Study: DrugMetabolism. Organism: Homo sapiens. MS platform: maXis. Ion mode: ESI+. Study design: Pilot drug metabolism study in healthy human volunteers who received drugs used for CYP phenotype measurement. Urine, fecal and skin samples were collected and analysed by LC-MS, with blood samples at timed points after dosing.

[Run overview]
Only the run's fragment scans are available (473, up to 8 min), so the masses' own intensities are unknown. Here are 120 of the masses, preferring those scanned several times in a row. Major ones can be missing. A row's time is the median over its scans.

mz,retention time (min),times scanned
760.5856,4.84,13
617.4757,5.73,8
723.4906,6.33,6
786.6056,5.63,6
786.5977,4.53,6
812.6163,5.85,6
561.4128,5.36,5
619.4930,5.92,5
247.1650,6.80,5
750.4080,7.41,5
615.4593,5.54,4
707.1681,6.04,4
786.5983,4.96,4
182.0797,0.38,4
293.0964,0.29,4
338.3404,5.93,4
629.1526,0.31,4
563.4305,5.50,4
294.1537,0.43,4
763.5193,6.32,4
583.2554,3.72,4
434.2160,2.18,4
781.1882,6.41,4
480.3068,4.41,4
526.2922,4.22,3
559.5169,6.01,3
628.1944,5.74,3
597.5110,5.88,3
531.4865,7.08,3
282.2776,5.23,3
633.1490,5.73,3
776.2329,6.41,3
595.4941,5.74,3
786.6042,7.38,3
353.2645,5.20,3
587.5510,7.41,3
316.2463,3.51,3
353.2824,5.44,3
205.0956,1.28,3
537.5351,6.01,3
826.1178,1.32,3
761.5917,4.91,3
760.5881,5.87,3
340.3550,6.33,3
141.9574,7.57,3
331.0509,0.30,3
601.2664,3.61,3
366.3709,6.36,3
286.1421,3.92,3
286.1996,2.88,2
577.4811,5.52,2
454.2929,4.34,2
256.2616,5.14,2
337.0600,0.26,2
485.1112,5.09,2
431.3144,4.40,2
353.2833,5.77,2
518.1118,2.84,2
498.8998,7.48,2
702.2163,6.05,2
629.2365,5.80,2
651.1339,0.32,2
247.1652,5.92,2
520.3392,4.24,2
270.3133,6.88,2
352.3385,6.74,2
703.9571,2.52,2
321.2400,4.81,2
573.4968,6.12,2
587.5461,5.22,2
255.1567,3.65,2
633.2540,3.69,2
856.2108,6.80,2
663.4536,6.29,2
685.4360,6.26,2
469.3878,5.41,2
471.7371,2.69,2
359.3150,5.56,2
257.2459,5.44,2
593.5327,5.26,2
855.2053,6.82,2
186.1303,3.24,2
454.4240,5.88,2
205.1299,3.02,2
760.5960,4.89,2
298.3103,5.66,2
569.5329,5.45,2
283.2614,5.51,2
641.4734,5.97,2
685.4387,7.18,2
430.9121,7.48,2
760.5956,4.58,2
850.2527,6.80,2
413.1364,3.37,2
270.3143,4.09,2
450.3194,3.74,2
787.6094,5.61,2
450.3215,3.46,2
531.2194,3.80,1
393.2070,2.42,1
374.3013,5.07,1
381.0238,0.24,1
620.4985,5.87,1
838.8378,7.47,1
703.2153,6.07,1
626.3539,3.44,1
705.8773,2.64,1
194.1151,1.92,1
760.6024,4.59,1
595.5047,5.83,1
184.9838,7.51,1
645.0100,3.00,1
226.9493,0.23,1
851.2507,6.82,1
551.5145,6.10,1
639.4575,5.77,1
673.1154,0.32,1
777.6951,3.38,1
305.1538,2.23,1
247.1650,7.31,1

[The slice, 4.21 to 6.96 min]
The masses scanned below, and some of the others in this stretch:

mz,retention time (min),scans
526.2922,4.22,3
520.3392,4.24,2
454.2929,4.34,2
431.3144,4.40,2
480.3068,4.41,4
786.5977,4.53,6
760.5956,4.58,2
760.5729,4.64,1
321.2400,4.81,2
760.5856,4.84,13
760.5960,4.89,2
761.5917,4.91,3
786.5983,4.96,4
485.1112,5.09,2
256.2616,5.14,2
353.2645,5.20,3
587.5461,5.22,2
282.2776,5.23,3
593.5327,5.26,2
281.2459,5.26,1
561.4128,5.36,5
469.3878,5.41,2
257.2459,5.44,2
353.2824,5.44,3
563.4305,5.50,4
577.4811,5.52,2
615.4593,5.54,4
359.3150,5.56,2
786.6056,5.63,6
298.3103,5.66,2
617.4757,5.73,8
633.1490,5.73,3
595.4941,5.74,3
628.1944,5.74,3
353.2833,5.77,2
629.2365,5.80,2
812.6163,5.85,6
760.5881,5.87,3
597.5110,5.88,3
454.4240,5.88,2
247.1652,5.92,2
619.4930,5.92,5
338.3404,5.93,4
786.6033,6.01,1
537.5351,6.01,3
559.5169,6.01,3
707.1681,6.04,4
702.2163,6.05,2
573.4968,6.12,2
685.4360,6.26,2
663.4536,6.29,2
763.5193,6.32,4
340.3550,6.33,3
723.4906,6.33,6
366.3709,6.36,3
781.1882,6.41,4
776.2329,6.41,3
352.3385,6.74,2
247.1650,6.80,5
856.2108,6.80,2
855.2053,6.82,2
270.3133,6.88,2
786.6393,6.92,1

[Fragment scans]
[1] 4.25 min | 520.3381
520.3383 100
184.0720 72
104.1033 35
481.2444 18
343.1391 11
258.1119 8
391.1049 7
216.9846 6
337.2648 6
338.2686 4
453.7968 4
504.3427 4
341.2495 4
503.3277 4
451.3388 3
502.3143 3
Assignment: Likely formula C26H50NO7P ([M+H]+, ion C26H51NO7P+). Confidence 0.91. Likely class: Glycerophospholipids. This scan alone may not settle the call.
Peak formulas, by exact mass:
184.0720 = C5H15NO4P+
258.1119 = C15H16NO3+
338.2686 = C20H36NO3+
341.2495 = C23H33O2+
520.3383 = precursor

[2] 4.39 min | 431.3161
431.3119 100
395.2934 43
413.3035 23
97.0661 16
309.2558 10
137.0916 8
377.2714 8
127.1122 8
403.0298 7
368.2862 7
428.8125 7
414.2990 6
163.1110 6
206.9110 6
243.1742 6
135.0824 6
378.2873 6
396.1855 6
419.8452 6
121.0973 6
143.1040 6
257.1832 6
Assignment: Best ion formula, uncertain: C27H43O4+.

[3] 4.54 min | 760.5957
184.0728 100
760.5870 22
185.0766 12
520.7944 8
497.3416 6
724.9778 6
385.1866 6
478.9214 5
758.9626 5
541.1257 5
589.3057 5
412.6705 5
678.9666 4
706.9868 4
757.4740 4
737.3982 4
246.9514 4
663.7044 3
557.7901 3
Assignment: Tentatively the lipid SM 36:3;O3 (C41H79N2O7P, [M+NH4]+). Confidence 0.51.

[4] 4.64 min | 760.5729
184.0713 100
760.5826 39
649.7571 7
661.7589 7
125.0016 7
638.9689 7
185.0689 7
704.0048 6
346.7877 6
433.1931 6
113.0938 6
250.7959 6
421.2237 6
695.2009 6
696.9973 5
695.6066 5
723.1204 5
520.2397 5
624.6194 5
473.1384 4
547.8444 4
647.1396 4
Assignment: Probably PC 34:2, C42H80NO8P, as [M+H]+. What was isolated is the M+2 isotope of that ion. Confidence 0.82.

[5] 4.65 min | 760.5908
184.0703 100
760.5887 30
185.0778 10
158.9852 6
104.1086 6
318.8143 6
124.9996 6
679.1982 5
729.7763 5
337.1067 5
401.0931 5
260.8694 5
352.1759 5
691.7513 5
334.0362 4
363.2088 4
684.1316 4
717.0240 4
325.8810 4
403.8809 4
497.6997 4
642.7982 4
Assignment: Best ion formula, uncertain: C42H83NO8P+. Confidence 0.85. Likely class: Glycerophospholipids. This scan alone may not settle the call.
Peak formulas, by exact mass:
124.9996 = C2H6O4P+
760.5887 = precursor

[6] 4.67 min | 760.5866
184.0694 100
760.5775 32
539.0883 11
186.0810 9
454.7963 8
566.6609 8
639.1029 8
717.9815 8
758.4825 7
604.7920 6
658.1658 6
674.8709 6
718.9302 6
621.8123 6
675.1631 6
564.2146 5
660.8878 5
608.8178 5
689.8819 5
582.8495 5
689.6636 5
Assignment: Best ion formula, uncertain: C42H83NO8P+.

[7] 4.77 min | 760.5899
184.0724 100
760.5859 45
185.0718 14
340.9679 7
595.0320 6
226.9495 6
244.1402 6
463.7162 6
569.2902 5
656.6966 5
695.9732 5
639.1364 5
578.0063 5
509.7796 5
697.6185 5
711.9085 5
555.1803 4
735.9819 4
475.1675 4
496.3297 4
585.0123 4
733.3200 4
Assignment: Tentatively the lipid PC 34:1 (C42H82NO8P, [M+H]+). Confidence 0.58.
Peak formulas, by exact mass:
184.0724 = C5H15NO4P+
760.5859 = precursor

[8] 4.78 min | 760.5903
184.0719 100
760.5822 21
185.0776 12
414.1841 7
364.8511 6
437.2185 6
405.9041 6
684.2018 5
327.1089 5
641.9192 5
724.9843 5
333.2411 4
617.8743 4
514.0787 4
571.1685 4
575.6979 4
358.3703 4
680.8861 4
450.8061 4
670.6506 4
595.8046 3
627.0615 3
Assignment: Likely formula C42H82NO8P ([M+H]+, ion C42H83NO8P+). Confidence 0.79. Likely class: Glycerophospholipids. This scan alone may not settle the call.
Peak formulas, by exact mass:
184.0719 = C5H15NO4P+
333.2411 = C21H33O3+
760.5822 = precursor

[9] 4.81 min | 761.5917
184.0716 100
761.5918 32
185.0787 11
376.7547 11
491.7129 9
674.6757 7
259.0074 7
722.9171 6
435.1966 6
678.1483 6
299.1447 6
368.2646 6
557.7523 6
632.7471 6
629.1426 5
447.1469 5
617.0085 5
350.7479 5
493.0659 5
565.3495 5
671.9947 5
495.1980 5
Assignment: Tentatively the lipid PC 34:1 (C42H82NO8P, [M+H]+). What was isolated is the M+1 isotope of that ion. Confidence 0.55.

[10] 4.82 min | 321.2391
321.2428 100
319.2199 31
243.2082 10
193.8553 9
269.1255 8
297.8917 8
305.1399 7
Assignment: Best ion formula, uncertain: C20H33O3+. This scan alone may not settle the call.

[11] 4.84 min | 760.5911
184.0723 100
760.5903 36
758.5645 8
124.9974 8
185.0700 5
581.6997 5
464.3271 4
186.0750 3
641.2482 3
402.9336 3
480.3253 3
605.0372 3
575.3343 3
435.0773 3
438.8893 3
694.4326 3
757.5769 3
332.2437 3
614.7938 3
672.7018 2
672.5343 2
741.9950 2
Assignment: Likely formula C42H82NO8P ([M+H]+, ion C42H83NO8P+). This scan alone may not settle the call. Confidence 0.85.
Peak formulas, by exact mass:
184.0723 = C5H15NO4P+
760.5903 = precursor

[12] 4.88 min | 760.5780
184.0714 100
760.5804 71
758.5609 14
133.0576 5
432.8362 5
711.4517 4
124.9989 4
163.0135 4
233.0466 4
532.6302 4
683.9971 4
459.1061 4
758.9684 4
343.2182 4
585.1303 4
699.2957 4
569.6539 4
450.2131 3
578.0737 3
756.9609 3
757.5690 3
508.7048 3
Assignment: Tentatively the lipid PC 34:1 (C42H82NO8P, [M+H]+). Confidence 0.65.
Peak formulas, by exact mass:
124.9989 = C2H6O4P+
163.0135 = C5H8O4P+
184.0714 = C5H15NO4P+
760.5804 = precursor

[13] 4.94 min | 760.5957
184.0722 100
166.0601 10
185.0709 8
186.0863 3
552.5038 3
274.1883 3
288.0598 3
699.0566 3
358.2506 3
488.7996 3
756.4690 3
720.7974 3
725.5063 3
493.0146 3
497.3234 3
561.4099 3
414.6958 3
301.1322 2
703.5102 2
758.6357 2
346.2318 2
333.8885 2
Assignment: Tentatively the lipid SM 36:3;O3 (C41H79N2O7P, [M+NH4]+). Confidence 0.58.
Peak formulas, by exact mass:
166.0601 = C7H8N3O2+

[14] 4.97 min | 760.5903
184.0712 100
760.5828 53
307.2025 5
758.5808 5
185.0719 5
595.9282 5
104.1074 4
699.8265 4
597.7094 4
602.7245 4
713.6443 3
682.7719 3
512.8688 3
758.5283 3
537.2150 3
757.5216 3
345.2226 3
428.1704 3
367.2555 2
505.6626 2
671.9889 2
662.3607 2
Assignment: Probably PC 34:1, C42H82NO8P, as [M+H]+. Confidence 0.75.
Peak formulas, by exact mass:
104.1074 = C5H14NO+
184.0712 = C5H15NO4P+
760.5828 = precursor

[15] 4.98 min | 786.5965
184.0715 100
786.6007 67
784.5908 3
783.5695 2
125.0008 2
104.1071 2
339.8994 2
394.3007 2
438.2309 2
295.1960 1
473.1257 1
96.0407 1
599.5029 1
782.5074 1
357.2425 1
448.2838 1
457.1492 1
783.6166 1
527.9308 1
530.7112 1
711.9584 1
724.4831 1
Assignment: Fragments are those of a phosphatidylcholine. Mass fits PC 36:2, C44H84NO8P, as [M+H]+. Sum composition; the individual chains are not resolved.
Peak formulas, by exact mass:
184.0715 = C5H15NO4P+
786.6007 = precursor

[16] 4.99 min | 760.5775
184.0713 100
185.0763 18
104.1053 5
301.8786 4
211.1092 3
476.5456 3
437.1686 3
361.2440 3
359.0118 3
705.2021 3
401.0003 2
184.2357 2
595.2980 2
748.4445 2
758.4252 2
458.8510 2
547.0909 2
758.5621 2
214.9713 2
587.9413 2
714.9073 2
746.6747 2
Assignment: Likely formula C42H82NO8P ([M+H]+, ion C42H83NO8P+). This scan alone may not settle the call. Confidence 0.80.
Peak formulas, by exact mass:
104.1053 = C5H14NO+
184.0713 = C5H15NO4P+

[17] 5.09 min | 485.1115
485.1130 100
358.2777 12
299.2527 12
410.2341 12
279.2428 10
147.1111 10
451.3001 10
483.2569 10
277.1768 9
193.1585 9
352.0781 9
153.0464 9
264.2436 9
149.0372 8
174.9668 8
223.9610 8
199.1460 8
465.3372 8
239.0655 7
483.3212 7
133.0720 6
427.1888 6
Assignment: Best ion formula, uncertain: C23H21F3N2NaO3S+. Another ion of the same compound would help confirm this.

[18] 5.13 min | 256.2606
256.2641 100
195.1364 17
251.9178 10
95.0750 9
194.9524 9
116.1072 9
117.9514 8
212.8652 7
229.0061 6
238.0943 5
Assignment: Best ion formula, uncertain: C16H34NO+. This scan alone may not settle the call.

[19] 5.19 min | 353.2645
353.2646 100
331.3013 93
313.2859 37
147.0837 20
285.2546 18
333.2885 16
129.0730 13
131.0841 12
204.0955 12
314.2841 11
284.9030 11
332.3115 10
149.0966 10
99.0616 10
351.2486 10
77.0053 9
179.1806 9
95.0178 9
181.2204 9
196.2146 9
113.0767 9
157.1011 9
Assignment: Best ion formula, uncertain: C19H38NaO4+. Another ion of the same compound would help confirm this. Much of the strong signal is not assigned to this ion.

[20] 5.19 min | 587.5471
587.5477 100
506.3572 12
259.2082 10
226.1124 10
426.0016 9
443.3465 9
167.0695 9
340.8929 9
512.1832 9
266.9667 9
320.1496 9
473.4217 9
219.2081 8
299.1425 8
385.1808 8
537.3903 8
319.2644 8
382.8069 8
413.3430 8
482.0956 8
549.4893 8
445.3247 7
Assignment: Best ion formula, uncertain: C36H72N2NaO2+. Another ion of the same compound would help confirm this.

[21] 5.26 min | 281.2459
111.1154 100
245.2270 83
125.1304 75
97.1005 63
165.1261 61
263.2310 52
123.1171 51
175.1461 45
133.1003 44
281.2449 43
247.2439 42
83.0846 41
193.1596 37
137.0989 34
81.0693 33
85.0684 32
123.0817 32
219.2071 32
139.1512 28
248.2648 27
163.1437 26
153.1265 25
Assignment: Ion formula C18H33O2+; adduct and structure open. Confidence 0.93.
Peak formulas, by exact mass:
81.0693 = C6H9+
83.0846 = C6H11+
97.1005 = C7H13+
111.1154 = C8H15+
123.1171 = C9H15+
125.1304 = C9H17+
133.1003 = C10H13+
153.1265 = C10H17O+
165.1261 = C11H17O+
193.1596 = C13H21O+ loss of C5H12O
245.2270 = C18H29+ loss of 2 H2O
281.2449 = precursor

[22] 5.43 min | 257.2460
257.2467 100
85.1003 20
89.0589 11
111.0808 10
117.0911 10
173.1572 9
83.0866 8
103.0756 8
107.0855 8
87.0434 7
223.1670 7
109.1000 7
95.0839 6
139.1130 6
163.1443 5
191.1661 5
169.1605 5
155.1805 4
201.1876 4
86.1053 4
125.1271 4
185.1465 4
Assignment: Ion formula C16H33O2+; adduct and structure open. Confidence 0.97. Likely class: Fatty Acyls.
Possible structures for C16H32O2 [M+H]+ (probability):
Methyl pentadecanoate, CCCCCCCCCCCCCCC(=O)OC 0.25
Palmitic acid, CCCCCCCCCCCCCCCC(=O)O 0.03
other 0.72
Peak formulas, by exact mass:
83.0866 = C6H11+
85.1003 = C6H13+
87.0434 = C4H7O2+
95.0839 = C7H11+
103.0756 = C5H11O2+
107.0855 = C8H11+
109.1000 = C8H13+
111.0808 = C7H11O+
117.0911 = C6H13O2+
257.2467 = precursor

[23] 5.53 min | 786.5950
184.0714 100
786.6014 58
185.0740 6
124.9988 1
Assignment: Ion formula C44H85NO8P+; adduct and structure open. Confidence 1.00. Likely class: Glycerophospholipids.
Peak formulas, by exact mass:
184.0714 = C5H15NO4P+
786.6014 = precursor

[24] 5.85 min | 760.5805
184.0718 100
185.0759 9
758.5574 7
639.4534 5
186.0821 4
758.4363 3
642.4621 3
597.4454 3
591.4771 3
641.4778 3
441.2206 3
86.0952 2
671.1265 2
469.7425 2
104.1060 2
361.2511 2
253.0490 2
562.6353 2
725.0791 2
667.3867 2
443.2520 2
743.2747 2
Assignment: [M+H]+ of PC 34:1, C42H82NO8P (rule-based lipid annotation). Sum composition; the individual chains are not resolved.
Peak formulas, by exact mass:
184.0718 = C5H15NO4P+

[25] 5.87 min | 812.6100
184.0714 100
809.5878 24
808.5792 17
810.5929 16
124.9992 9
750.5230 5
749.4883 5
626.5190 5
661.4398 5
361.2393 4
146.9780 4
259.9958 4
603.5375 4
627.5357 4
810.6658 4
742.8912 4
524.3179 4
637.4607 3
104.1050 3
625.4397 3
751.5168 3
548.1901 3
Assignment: Likely formula C46H86NO8P ([M+H]+, ion C46H87NO8P+). Confidence 0.92.
Peak formulas, by exact mass:
124.9992 = C2H6O4P+
184.0714 = C5H15NO4P+
259.9958 = C8H7NO7P+
603.5375 = C39H71O4+
626.5190 = C37H73NO4P+
627.5357 = C41H71O4+

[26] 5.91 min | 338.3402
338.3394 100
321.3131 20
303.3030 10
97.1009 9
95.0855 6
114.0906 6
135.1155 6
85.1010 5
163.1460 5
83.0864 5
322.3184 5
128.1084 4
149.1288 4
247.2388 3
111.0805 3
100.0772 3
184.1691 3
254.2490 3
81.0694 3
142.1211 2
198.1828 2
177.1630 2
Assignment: Likely formula C22H43NO ([M+H]+, ion C22H44NO+). Confidence 0.96. Likely class: Fatty Acyls.
Peak formulas, by exact mass:
81.0694 = C6H9+
83.0864 = C6H11+
85.1010 = C6H13+
95.0855 = C7H11+
97.1009 = C7H13+
111.0805 = C7H11O+
114.0906 = C6H12NO+
135.1155 = C10H15+
142.1211 = C8H16NO+
163.1460 = C12H19+
177.1630 = C13H21+
184.1691 = C11H22NO+
198.1828 = C12H24NO+
254.2490 = C16H32NO+ loss of C6H12
303.3030 = C22H39+ loss of H2O + NH3
321.3131 = C22H41O+ loss of NH3
338.3394 = precursor

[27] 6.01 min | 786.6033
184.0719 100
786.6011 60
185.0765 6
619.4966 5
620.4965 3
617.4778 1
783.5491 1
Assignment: Lipid: PC 36:2 (C44H84NO8P, [M+H]+).
Peak formulas, by exact mass:
184.0719 = C5H15NO4P+
786.6011 = precursor

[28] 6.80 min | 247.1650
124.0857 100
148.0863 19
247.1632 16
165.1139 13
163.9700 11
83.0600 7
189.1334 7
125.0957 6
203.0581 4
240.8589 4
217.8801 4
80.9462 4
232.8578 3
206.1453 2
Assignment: Best ion formula, uncertain: C12H19N6+. Confidence 0.74.
Peak formulas, by exact mass:
83.0600 = C4H7N2+
124.0857 = C6H10N3+
148.0863 = C8H10N3+ loss of C4H9N3
165.1139 = C8H13N4+ loss of C4H6N2
247.1632 = precursor

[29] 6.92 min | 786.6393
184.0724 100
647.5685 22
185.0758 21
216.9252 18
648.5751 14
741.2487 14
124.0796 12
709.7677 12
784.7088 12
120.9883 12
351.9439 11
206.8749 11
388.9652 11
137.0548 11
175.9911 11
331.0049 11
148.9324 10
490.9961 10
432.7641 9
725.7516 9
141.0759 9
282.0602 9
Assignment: Formula only (level 4): ion C45H89NO7P+; adduct uncertain.
Peak formulas, by exact mass:
184.0724 = C5H15NO4P+
647.5685 = C38H80O5P+

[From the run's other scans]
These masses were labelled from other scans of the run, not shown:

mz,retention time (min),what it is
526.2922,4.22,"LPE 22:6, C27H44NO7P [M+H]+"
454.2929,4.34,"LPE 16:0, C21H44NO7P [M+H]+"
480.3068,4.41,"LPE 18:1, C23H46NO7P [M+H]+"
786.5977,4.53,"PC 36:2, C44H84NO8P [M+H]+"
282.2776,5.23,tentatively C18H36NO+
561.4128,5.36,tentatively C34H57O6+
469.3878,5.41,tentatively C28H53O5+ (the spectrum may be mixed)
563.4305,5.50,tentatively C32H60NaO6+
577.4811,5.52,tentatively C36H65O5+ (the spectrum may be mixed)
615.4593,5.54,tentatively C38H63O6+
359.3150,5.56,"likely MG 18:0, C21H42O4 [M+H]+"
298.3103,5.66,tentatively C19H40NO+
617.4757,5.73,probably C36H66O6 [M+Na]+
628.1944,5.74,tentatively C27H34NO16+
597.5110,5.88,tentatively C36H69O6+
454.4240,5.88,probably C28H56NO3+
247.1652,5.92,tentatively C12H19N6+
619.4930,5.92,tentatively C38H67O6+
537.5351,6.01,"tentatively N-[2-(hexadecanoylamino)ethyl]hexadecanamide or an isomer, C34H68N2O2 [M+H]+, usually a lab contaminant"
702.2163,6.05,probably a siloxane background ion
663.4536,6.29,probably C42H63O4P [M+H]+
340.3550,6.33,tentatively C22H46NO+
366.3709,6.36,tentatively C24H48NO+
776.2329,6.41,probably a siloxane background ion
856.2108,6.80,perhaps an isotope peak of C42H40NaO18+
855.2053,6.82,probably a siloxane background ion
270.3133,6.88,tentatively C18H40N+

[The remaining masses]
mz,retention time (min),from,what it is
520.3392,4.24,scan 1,probably C26H50NO7P [M+H]+
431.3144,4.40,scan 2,tentatively C27H43O4+
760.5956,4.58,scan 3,"tentatively SM 36:3;O3, C41H79N2O7P [M+NH4]+"
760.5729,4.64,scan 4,perhaps an isotope peak of C42H81NO8P+
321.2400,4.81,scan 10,tentatively C20H33O3+
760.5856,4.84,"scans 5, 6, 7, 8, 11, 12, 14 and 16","likely PC 34:1, C42H82NO8P [M+H]+"
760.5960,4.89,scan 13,"tentatively SM 36:3;O3, C41H79N2O7P [M+NH4]+"
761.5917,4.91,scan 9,perhaps an isotope peak of C42H83NO8P+
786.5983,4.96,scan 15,"PC 36:2, C44H84NO8P [M+H]+"
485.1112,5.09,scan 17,tentatively C23H21F3N2NaO3S+
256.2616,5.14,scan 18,tentatively C16H34NO+
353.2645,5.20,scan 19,tentatively C19H38NaO4+ (the spectrum may be mixed)
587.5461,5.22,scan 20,tentatively C36H72N2NaO2+
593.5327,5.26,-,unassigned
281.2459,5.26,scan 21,C18H33O2+
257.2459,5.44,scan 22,C16H33O2+
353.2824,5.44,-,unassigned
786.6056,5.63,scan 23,C44H85NO8P+
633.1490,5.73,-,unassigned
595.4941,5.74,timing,probably [M+H]+ of the molecule that gives 617.4757 (C36H66O6)
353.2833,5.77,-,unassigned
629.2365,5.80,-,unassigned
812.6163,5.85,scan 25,probably C46H86NO8P [M+H]+
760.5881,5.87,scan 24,"PC 34:1, C42H82NO8P [M+H]+"
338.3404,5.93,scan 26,probably C22H43NO [M+H]+
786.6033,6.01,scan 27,"PC 36:2, C44H84NO8P [M+H]+"
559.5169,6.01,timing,"probably [M+Na]+ of the molecule that gives 537.5351 (tentatively N-[2-(hexadecanoylamino)ethyl]hexadecanamide or an isomer), usually a lab contaminant"
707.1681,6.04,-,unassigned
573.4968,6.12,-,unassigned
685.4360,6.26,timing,probably [M+Na]+ of the molecule that gives 663.4536 (C42H63O4P)
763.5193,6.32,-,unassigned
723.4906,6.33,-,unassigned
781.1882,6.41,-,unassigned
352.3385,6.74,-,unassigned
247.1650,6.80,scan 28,tentatively C12H19N6+
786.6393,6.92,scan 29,C45H89NO7P+

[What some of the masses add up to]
- At 5.73 min, 2 masses probably come from one molecule, C36H66O6: 617.4757 [M+Na]+ and 595.4941 [M+H]+.
- At 6.01 min, 2 masses probably come from one molecule, tentatively N-[2-(hexadecanoylamino)ethyl]hexadecanamide or an isomer (C34H68N2O2), usually a lab contaminant: 537.5351 [M+H]+ and 559.5169 [M+Na]+.
- At 6.29 min, 2 masses probably come from one molecule, C42H63O4P: 663.4536 [M+H]+ and 685.4360 [M+Na]+.